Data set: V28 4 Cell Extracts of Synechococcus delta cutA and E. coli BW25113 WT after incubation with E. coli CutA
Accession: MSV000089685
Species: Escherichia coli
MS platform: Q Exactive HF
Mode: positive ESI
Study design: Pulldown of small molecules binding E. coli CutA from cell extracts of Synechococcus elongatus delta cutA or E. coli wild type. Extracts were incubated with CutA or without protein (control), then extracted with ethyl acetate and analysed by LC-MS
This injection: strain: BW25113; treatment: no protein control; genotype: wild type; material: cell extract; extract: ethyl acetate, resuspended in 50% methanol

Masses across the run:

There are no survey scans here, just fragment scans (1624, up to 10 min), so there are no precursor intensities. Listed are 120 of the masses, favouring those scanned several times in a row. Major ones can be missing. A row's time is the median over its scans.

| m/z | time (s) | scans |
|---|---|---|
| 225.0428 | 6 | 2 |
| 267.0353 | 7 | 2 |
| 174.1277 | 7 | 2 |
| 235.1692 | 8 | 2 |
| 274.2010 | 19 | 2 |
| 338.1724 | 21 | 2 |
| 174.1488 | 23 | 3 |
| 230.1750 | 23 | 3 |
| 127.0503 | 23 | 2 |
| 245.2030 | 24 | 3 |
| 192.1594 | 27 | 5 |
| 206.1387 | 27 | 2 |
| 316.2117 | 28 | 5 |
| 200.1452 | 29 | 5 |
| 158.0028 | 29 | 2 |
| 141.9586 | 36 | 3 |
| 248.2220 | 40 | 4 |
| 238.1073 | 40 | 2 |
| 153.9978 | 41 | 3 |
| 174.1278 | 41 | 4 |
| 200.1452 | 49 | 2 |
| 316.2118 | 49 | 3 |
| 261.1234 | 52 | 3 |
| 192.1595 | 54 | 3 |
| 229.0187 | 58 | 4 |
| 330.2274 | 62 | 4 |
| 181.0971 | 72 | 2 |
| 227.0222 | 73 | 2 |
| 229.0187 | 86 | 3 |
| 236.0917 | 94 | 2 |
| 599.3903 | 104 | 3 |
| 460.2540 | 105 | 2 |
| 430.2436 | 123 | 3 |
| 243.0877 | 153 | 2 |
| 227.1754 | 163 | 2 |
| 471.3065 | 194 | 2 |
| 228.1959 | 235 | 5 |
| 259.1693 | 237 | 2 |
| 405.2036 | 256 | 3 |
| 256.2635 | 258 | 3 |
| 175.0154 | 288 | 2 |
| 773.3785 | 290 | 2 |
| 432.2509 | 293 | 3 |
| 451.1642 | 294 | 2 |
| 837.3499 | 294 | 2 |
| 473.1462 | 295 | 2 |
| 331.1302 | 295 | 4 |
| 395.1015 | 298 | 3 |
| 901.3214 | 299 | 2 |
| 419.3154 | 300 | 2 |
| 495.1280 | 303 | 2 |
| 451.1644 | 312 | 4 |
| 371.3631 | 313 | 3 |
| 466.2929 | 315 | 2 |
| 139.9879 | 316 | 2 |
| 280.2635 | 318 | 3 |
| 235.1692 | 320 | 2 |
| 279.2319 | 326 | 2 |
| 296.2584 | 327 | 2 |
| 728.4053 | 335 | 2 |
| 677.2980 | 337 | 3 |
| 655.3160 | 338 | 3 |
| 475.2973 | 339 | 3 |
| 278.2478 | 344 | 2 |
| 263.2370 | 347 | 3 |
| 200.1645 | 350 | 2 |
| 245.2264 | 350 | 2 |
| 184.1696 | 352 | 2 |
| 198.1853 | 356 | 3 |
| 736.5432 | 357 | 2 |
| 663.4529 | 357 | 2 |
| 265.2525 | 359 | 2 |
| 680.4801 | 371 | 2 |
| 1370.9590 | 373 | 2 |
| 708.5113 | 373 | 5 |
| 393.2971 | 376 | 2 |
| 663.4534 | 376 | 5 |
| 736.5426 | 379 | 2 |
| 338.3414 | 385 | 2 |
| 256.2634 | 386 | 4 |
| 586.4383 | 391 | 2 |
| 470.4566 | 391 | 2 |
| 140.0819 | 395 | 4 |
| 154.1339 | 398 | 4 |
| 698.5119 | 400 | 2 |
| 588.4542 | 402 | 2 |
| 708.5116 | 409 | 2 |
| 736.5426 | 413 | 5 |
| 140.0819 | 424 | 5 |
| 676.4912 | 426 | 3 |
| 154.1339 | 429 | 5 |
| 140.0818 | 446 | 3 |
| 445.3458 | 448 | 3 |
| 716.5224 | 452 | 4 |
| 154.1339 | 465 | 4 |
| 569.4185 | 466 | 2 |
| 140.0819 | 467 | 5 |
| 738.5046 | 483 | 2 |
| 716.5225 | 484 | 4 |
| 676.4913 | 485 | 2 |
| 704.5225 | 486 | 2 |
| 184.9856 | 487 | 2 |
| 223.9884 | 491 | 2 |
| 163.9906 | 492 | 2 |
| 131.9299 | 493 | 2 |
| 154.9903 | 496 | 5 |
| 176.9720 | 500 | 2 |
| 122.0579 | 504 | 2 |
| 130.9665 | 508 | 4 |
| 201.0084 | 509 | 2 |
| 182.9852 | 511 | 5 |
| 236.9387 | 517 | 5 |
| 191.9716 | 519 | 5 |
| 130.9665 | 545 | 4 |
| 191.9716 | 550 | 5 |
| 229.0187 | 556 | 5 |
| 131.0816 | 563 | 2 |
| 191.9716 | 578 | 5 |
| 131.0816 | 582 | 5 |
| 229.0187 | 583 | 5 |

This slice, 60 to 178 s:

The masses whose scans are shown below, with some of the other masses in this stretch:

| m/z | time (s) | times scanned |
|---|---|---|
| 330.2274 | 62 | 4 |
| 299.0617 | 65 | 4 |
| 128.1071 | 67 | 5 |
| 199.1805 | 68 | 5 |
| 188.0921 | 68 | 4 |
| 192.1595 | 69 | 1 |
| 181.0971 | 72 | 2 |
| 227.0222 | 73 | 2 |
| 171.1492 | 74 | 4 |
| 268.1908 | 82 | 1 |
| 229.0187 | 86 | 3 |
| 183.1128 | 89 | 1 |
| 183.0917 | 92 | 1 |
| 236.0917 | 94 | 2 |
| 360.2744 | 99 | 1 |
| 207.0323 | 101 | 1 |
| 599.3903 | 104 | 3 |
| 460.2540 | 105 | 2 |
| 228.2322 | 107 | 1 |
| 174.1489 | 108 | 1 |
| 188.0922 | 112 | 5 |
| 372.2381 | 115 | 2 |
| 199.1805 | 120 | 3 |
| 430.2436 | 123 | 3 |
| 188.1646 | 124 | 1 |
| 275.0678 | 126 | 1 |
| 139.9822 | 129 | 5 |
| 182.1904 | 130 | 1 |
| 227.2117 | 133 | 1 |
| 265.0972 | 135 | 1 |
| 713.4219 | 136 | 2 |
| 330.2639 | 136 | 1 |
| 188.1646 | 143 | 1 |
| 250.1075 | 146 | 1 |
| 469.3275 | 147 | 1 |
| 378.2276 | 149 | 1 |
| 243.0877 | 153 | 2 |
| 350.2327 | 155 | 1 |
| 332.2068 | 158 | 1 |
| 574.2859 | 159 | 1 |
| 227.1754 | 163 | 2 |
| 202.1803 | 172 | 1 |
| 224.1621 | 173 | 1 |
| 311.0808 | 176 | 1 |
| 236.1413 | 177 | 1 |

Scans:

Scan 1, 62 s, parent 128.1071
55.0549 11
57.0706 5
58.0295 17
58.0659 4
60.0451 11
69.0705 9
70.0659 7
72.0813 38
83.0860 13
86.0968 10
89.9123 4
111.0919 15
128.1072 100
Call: Ion formula C7H14NO+; adduct and structure open. (p = 0.97).
Annotated peaks:
  m/z 55.0549 C4H7+ (loss of C3H7NO)
  m/z 57.0706 C4H9+ (loss of C3H5NO)
  m/z 58.0295 C2H4NO+ (loss of C5H10)
  m/z 58.0659 C3H8N+ (loss of C4H6O)
  m/z 60.0451 C2H6NO+ (loss of C5H8)
  m/z 69.0705 C5H9+ (loss of C2H5NO)
  m/z 70.0659 C4H8N+ (loss of C3H6O)
  m/z 72.0813 C4H10N+ (loss of C3H4O)
  m/z 83.0860 C6H11+ (loss of CH3NO)
  m/z 86.0968 C5H12N+ (loss of C2H2O)
  m/z 128.1072 C7H14NO+ (precursor)

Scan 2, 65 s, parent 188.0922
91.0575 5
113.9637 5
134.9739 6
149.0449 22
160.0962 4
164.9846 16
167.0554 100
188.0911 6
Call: Likely siloxane background ion. (p = 0.95)

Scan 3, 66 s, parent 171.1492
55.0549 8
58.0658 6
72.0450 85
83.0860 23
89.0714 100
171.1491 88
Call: Likely formula C9H18N2O ([M+H]+, ion C9H19N2O+). (p = 0.90).
Chance of each structure for C9H18N2O [M+H]+:
  0.28 3-Cyclohexyl-1,1-dimethylurea, CN(C)C(=O)NC1CCCCC1
  0.72 not listed
Annotated peaks:
  m/z 55.0549 C4H7+
  m/z 58.0658 C3H8N+
  m/z 72.0450 C3H6NO+ (loss of C6H13N)
  m/z 83.0860 C6H11+ (loss of C3H8N2O)
  m/z 89.0714 C3H9N2O+ (loss of C6H10)
  m/z 171.1491 C9H19N2O+ (precursor)

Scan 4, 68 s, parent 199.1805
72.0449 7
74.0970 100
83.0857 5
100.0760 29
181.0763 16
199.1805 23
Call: Likely formula C11H22N2O ([M+H]+, ion C11H23N2O+). (p = 0.94). Likely class: Organic carbonic acids and derivatives.
Chance of each structure for C11H22N2O [M+H]+:
  0.20 3-cyclohexyl-1,1-diethylurea, CCN(CC)C(=O)NC1CCCCC1
  0.80 not listed
Annotated peaks:
  m/z 72.0449 C3H6NO+
  m/z 74.0970 C4H12N+
  m/z 83.0857 C6H11+
  m/z 100.0760 C5H10NO+ (loss of C6H13N)
  m/z 199.1805 C11H23N2O+ (precursor)

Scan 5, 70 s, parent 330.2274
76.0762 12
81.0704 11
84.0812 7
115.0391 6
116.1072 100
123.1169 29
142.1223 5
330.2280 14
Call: Likely formula C17H31NO5 ([M+H]+, ion C17H32NO5+). (p = 0.97). Likely class: Fatty Acyls.
Chance of each structure for C17H31NO5 [M+H]+:
  0.09 COCCN1C(C)(C)CC(OC(=O)CCCC(=O)O)CC1(C)C (in silico)
  0.06 COCCN1C(C)(C)CC(OC(=O)CCC(=O)OC)CC1(C)C (in silico)
  0.85 not listed
Annotated peaks:
  m/z 76.0762 C3H10NO+
  m/z 81.0704 C6H9+
  m/z 84.0812 C5H10N+
  m/z 115.0391 C5H7O3+
  m/z 116.1072 C6H14NO+
  m/z 123.1169 C9H15+
  m/z 142.1223 C8H16NO+
  m/z 330.2280 C17H32NO5+ (precursor)

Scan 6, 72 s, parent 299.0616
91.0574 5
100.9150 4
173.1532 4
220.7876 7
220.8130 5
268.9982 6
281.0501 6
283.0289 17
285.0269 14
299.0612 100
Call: Likely metal adduct ion. (p = 0.52)

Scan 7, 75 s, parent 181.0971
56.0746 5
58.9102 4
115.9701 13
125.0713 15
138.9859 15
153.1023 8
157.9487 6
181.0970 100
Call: Best ion formula, uncertain: C9H13N2O2+.

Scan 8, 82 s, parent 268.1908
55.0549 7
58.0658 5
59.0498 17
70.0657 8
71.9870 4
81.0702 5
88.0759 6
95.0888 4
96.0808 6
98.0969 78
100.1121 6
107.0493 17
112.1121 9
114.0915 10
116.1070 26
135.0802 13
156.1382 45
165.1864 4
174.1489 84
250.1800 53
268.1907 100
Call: Likely formula C15H25NO3 ([M+H]+, ion C15H26NO3+). (p = 0.98). Likely class: Phenol ethers.
Chance of each structure for C15H25NO3 [M+H]+:
  0.14 CC(O)CN(CC(C)O)CC(C)Oc1ccccc1 (in silico)
  0.05 CC(O)CN(CC(C)O)C(C)COc1ccccc1 (in silico)
  0.81 not listed
Annotated peaks:
  m/z 55.0549 C4H7+
  m/z 58.0658 C3H8N+
  m/z 59.0498 C3H7O+
  m/z 70.0657 C4H8N+
  m/z 81.0702 C6H9+
  m/z 88.0759 C4H10NO+
  m/z 96.0808 C6H10N+
  m/z 98.0969 C6H12N+
  m/z 100.1121 C6H14N+
  m/z 107.0493 C7H7O+
  m/z 112.1121 C7H14N+
  m/z 114.0915 C6H12NO+
  m/z 116.1070 C6H14NO+
  m/z 135.0802 C9H11O+
  m/z 156.1382 C9H18NO+
  m/z 174.1489 C9H20NO2+ (loss of C6H6O)
  m/z 250.1800 C15H24NO2+ (loss of H2O)
  m/z 268.1907 C15H26NO3+ (precursor)

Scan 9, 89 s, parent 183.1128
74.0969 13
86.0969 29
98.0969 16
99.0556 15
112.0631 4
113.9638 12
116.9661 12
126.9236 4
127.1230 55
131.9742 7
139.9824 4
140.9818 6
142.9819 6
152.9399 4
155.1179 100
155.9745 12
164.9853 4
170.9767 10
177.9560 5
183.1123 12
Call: Ion formula C9H15N2O2+; adduct and structure open. (p = 0.97). Likely class: Carboxylic acids and derivatives.
Chance of each structure for C9H14N2O2 [M+H]+:
  0.22 Cyclo(dehydroala-Leu), C=C1NC(=O)C(CC(C)C)NC1=O
  0.04 Cyclo-(dehydroAla-Ile), C=C1NC(=O)C(C(C)CC)NC1=O
  0.74 not listed
Annotated peaks:
  m/z 74.0969 C4H12N+
  m/z 86.0969 C5H12N+ (loss of C4H3NO2)
  m/z 98.0969 C6H12N+ (loss of C3H3NO2)
  m/z 99.0556 C4H7N2O+ (loss of C5H8O)
  m/z 127.1230 C7H15N2+ (loss of C2O2)
  m/z 155.1179 C8H15N2O+ (loss of CO)
  m/z 183.1123 C9H15N2O2+ (precursor)

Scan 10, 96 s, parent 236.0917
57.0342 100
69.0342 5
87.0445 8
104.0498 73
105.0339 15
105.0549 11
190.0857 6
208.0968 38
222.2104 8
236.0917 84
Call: Ion formula C12H14NO4+; adduct and structure open. (p = 0.98).
Chance of each structure for C12H13NO4 [M+H]+:
  0.19 3,3-bis(hydroxymethyl)-5-phenyl-2H-1,4-oxazin-6-one, O=C1OCC(CO)(CO)N=C1c1ccccc1
  0.03 O=COCC1(CO)COC(c2ccccc2)=N1 (in silico)
  0.78 not listed
Annotated peaks:
  m/z 57.0342 C3H5O+
  m/z 69.0342 C4H5O+
  m/z 87.0445 C4H7O2+
  m/z 104.0498 C7H6N+
  m/z 105.0339 C7H5O+
  m/z 190.0857 C11H12NO2+ (loss of CH2O2)
  m/z 208.0968 C11H14NO3+ (loss of CO)
  m/z 236.0917 C12H14NO4+ (precursor)

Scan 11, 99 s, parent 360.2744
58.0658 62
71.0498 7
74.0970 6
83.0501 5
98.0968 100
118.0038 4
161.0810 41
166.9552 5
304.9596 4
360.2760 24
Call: Best ion formula, uncertain: C19H38NO5+. (p = 0.51).
Annotated peaks:
  m/z 58.0658 C3H8N+
  m/z 71.0498 C4H7O+
  m/z 74.0970 C4H12N+
  m/z 83.0501 C5H7O+
  m/z 98.0968 C6H12N+
  m/z 161.0810 C7H13O4+
  m/z 360.2760 C19H38NO5+ (precursor)

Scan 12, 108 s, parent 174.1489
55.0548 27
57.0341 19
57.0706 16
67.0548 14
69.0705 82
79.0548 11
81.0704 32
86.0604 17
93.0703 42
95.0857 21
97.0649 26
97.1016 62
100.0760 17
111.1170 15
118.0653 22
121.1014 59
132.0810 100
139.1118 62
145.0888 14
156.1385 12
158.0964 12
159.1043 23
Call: Likely formula C9H16O2 ([M+NH4]+, ion C9H20NO2+). (p = 0.84).
Chance of each structure for C9H16O2 [M+NH4]+:
  0.10 Hept-trans-2-en-1-yl acetate, CCCCC=CCOC(C)=O
  0.90 not listed
Annotated peaks:
  m/z 55.0548 C4H7+
  m/z 57.0341 C3H5O+
  m/z 57.0706 C4H9+
  m/z 67.0548 C5H7+
  m/z 69.0705 C5H9+
  m/z 79.0548 C6H7+
  m/z 81.0704 C6H9+
  m/z 93.0703 C7H9+
  m/z 95.0857 C7H11+
  m/z 97.0649 C6H9O+
  m/z 97.1016 C7H13+ (loss of C2H7NO2)
  m/z 111.1170 C8H15+ (loss of CH5NO2)
  m/z 121.1014 C9H13+ (loss of 2 H2O + NH3)
  m/z 139.1118 C9H15O+ (loss of H2O + NH3)
  m/z 156.1385 C9H18NO+ (loss of H2O)

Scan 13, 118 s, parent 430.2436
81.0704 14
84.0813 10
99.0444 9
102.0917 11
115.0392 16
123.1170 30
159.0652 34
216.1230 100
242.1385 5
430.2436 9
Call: Ion formula C21H36NO8+; adduct and structure open. (p = 0.99). Likely class: Carboxylic acids and derivatives.
Annotated peaks:
  m/z 81.0704 C6H9+
  m/z 84.0813 C5H10N+
  m/z 99.0444 C5H7O2+
  m/z 102.0917 C5H12NO+
  m/z 115.0392 C5H7O3+
  m/z 123.1170 C9H15+
  m/z 159.0652 C7H11O4+
  m/z 216.1230 C10H18NO4+
  m/z 242.1385 C12H20NO4+
  m/z 430.2436 C21H36NO8+ (precursor)

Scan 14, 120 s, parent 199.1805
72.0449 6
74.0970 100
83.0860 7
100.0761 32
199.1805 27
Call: Likely formula C11H22N2O ([M+H]+, ion C11H23N2O+). (p = 0.96). Likely class: Organic carbonic acids and derivatives.
Chance of each structure for C11H22N2O [M+H]+:
  0.20 3-cyclohexyl-1,1-diethylurea, CCN(CC)C(=O)NC1CCCCC1
  0.80 not listed
Annotated peaks:
  m/z 72.0449 C3H6NO+
  m/z 74.0970 C4H12N+
  m/z 83.0860 C6H11+
  m/z 100.0761 C5H10NO+ (loss of C6H13N)
  m/z 199.1805 C11H23N2O+ (precursor)

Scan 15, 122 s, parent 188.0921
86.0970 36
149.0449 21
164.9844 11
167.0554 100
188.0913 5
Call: Likely siloxane background ion. (p = 0.95)

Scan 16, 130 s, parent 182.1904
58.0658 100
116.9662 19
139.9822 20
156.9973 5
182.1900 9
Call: Best ion formula, uncertain: C12H24N+. (p = 0.73).
Annotated peaks:
  m/z 58.0658 C3H8N+
  m/z 182.1900 C12H24N+ (precursor)

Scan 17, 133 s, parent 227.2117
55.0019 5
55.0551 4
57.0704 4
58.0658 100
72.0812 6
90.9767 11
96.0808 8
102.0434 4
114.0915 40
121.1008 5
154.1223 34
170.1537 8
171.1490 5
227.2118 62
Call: Likely formula C13H26N2O ([M+H]+, ion C13H27N2O+). (p = 0.76).
Chance of each structure for C13H26N2O [M+H]+:
  0.05 2,8,8,10,10-pentamethyl-1-oxa-5,9-diazaspiro[5.5]undecane, CC1CCNC2(CC(C)(C)NC(C)(C)C2)O1
  0.04 C=C(C)OCNC1CC(C)(C)NC(C)(C)C1
  0.03 CC1(C)CC2(CC(C)(C)N1)NC(C)(C)CO2 (in silico)
  0.88 not listed
Annotated peaks:
  m/z 55.0551 C4H7+
  m/z 57.0704 C4H9+
  m/z 58.0658 C3H8N+
  m/z 72.0812 C4H10N+
  m/z 96.0808 C6H10N+
  m/z 114.0915 C6H12NO+
  m/z 121.1008 C9H13+
  m/z 154.1223 C9H16NO+ (loss of C4H11N)
  m/z 170.1537 C10H20NO+ (loss of C3H7N)
  m/z 171.1490 C9H19N2O+ (loss of C4H8)
  m/z 227.2118 C13H27N2O+ (precursor)

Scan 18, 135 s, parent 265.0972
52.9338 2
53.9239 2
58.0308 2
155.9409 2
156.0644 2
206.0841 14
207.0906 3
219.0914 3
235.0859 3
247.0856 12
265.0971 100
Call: Best ion formula, uncertain: C16H13N2O2+. The call may need more than this one scan.

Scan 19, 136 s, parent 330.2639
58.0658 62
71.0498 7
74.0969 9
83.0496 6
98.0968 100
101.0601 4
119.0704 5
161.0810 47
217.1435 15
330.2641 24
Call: Ion formula C18H36NO4+; adduct and structure open. (p = 0.99).
Annotated peaks:
  m/z 58.0658 C3H8N+
  m/z 71.0498 C4H7O+
  m/z 74.0969 C4H12N+
  m/z 83.0496 C5H7O+
  m/z 98.0968 C6H12N+
  m/z 101.0601 C5H9O2+
  m/z 119.0704 C5H11O3+
  m/z 161.0810 C7H13O4+
  m/z 217.1435 C11H21O4+
  m/z 330.2641 C18H36NO4+ (precursor)

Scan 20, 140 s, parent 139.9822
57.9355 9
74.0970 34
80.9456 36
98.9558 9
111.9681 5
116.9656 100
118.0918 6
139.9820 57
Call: Likely inorganic or metal-containing ion. (p = 0.80)

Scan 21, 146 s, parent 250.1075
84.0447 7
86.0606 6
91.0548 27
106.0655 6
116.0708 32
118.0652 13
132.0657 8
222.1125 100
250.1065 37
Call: Ion formula C13H16NO4+; adduct and structure open. (p = 0.99).
Annotated peaks:
  m/z 84.0447 C4H6NO+
  m/z 86.0606 C4H8NO+
  m/z 91.0548 C7H7+
  m/z 106.0655 C7H8N+
  m/z 116.0708 C5H10NO2+
  m/z 118.0652 C8H8N+
  m/z 132.0657 C5H10NO3+
  m/z 222.1125 C12H16NO3+ (loss of CO)
  m/z 250.1065 C13H16NO4+ (precursor)

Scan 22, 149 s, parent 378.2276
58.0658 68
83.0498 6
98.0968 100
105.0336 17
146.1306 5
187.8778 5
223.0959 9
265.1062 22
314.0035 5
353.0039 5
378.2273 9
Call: Best ion formula, uncertain: C21H32NO5+. (p = 0.65).
Chance of each structure for C21H31NO5 [M+H]+:
  0.11 CCCCOC(=O)ON1C(C)(C)CC(OC(=O)c2ccccc2)CC1(C)C
  0.89 not listed
Annotated peaks:
  m/z 58.0658 C3H8N+
  m/z 83.0498 C5H7O+
  m/z 98.0968 C6H12N+
  m/z 105.0336 C7H5O+
  m/z 378.2273 C21H32NO5+ (precursor)

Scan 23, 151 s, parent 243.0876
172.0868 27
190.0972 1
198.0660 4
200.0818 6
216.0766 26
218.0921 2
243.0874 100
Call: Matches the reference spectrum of lumichrome. Formula C12H10N4O2, ion [M+H]+, structure Cc1cc2nc3nc(O)nc(O)c3nc2cc1C. Class: Organoheterocyclic compounds > Pteridines and derivatives.
Annotated peaks:
  m/z 172.0868 C10H10N3+ (loss of C2HNO2)
  m/z 198.0660 C11H8N3O+ (loss of CH3NO)
  m/z 200.0818 C11H10N3O+ (loss of HNCO)
  m/z 216.0766 C11H10N3O2+ (loss of HCN)
  m/z 243.0874 C12H11N4O2+ (precursor)

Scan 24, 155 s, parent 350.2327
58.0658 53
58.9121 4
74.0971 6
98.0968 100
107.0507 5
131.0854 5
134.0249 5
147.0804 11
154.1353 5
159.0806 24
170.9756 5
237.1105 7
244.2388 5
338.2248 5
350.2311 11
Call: Ion formula C20H32NO4+; adduct and structure open. (p = 0.99).
Annotated peaks:
  m/z 58.0658 C3H8N+
  m/z 74.0971 C4H12N+
  m/z 98.0968 C6H12N+
  m/z 131.0854 C10H11+
  m/z 147.0804 C10H11O+
  m/z 159.0806 C11H11O+
  m/z 350.2311 C20H32NO4+ (precursor)

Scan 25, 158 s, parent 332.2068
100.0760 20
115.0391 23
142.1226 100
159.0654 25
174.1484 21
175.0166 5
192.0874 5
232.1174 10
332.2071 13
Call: Best ion formula, uncertain: C16H30NO6+. (p = 0.83).
Annotated peaks:
  m/z 100.0760 C5H10NO+
  m/z 115.0391 C5H7O3+
  m/z 142.1226 C8H16NO+
  m/z 159.0654 C7H11O4+
  m/z 174.1484 C9H20NO2+
  m/z 192.0874 C7H14NO5+
  m/z 332.2071 C16H30NO6+ (precursor)

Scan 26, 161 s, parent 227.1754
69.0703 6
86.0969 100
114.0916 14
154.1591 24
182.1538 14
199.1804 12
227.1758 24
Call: Ion formula C12H23N2O2+; adduct and structure open. (p = 1.00). Likely class: Carboxylic acids and derivatives.
Annotated peaks:
  m/z 69.0703 C5H9+
  m/z 86.0969 C5H12N+
  m/z 114.0916 C6H12NO+
  m/z 154.1591 C10H20N+ (loss of C2H3NO2)
  m/z 182.1538 C11H20NO+ (loss of CH3NO)
  m/z 199.1804 C11H23N2O+ (loss of CO)
  m/z 227.1758 C12H23N2O2+ (precursor)

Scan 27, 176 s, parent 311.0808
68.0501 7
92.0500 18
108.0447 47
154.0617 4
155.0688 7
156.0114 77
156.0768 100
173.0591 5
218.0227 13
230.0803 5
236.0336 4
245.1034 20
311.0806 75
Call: C12H14N4O4S, seen as [M+H]+. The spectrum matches Sulfadimethoxine, COc1cc(NS(=O)(=O)c2ccc(N)cc2)nc(OC)n1 (MSI level 2). Ambiguous: Sulfadoxine (COc1ncnc(NS(=O)(=O)c2ccc(N)cc2)c1OC) fits too. Class: Benzene and substituted derivatives.
Annotated peaks:
  m/z 68.0501 C4H6N+
  m/z 92.0500 C6H6N+
  m/z 108.0447 C6H6NO+
  m/z 154.0617 C6H8N3O2+
  m/z 156.0114 C6H6NO2S+
  m/z 156.0768 C6H10N3O2+
  m/z 218.0227 C6H8N3O4S+ (loss of C6H7N)
  m/z 245.1034 C12H13N4O2+ (loss of H2O2S)
  m/z 311.0806 C12H15N4O4S+ (precursor)

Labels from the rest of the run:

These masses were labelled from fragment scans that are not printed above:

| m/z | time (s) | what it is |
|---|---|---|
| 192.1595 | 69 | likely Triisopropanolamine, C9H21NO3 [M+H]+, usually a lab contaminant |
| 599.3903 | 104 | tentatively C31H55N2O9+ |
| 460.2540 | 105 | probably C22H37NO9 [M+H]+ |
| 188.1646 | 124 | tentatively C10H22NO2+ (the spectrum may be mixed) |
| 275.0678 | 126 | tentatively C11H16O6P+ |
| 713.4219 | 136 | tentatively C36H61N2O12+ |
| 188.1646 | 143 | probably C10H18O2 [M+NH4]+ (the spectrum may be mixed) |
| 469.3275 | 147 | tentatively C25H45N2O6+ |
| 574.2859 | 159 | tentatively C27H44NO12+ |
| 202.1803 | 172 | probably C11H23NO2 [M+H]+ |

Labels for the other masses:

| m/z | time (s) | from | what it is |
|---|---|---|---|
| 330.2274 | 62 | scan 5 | probably C17H31NO5 [M+H]+ |
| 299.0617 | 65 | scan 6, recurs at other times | probably a metal adduct ion (perhaps background, or a peak's tail) |
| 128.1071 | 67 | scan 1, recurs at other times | C7H14NO+ (perhaps background, or a peak's tail) |
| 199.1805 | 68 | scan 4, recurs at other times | probably C11H22N2O [M+H]+ (perhaps background, or a peak's tail) |
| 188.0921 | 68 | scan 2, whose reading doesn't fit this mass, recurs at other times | unassigned (perhaps background, or a peak's tail) |
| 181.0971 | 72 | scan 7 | tentatively C9H13N2O2+ |
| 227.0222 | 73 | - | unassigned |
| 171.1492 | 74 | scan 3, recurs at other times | probably C9H18N2O [M+H]+ (perhaps background, or a peak's tail) |
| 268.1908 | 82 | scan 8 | probably C15H25NO3 [M+H]+ |
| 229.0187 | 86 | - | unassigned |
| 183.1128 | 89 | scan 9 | C9H15N2O2+ |
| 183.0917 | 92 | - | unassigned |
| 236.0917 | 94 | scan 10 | C12H14NO4+ |
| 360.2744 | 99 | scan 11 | tentatively C19H38NO5+ |
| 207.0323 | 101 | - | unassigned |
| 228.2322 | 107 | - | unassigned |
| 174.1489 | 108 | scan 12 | probably C9H16O2 [M+NH4]+ |
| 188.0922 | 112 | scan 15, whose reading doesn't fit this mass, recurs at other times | unassigned (perhaps background, or a peak's tail) |
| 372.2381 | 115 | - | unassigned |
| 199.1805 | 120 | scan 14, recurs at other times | probably C11H22N2O [M+H]+ (perhaps background, or a peak's tail) |
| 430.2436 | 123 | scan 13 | C21H36NO8+ |
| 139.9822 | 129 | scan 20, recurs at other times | probably an inorganic or metal-containing ion (perhaps background, or a peak's tail) |
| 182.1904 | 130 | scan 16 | tentatively C12H24N+ |
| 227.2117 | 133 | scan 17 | probably C13H26N2O [M+H]+ |
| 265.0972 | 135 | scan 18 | tentatively C16H13N2O2+ |
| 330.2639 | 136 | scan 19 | C18H36NO4+ |
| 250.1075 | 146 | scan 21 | C13H16NO4+ |
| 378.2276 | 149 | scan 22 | tentatively C21H32NO5+ |
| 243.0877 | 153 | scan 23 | putatively lumichrome, C12H10N4O2 [M+H]+ |
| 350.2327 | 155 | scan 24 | C20H32NO4+ |
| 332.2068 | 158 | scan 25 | tentatively C16H30NO6+ |
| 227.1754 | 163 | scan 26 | C12H23N2O2+ |
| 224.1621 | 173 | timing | probably [M+Na]+ of the molecule that gives 202.1803 (C11H23NO2) |
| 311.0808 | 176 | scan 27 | putatively Sulfadimethoxine or an isomer, C12H14N4O4S [M+H]+, often an added standard |
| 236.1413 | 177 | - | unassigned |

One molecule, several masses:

- At 172 s, 2 masses probably come from one molecule, C11H23NO2: 202.1803 [M+H]+ and 224.1621 [M+Na]+.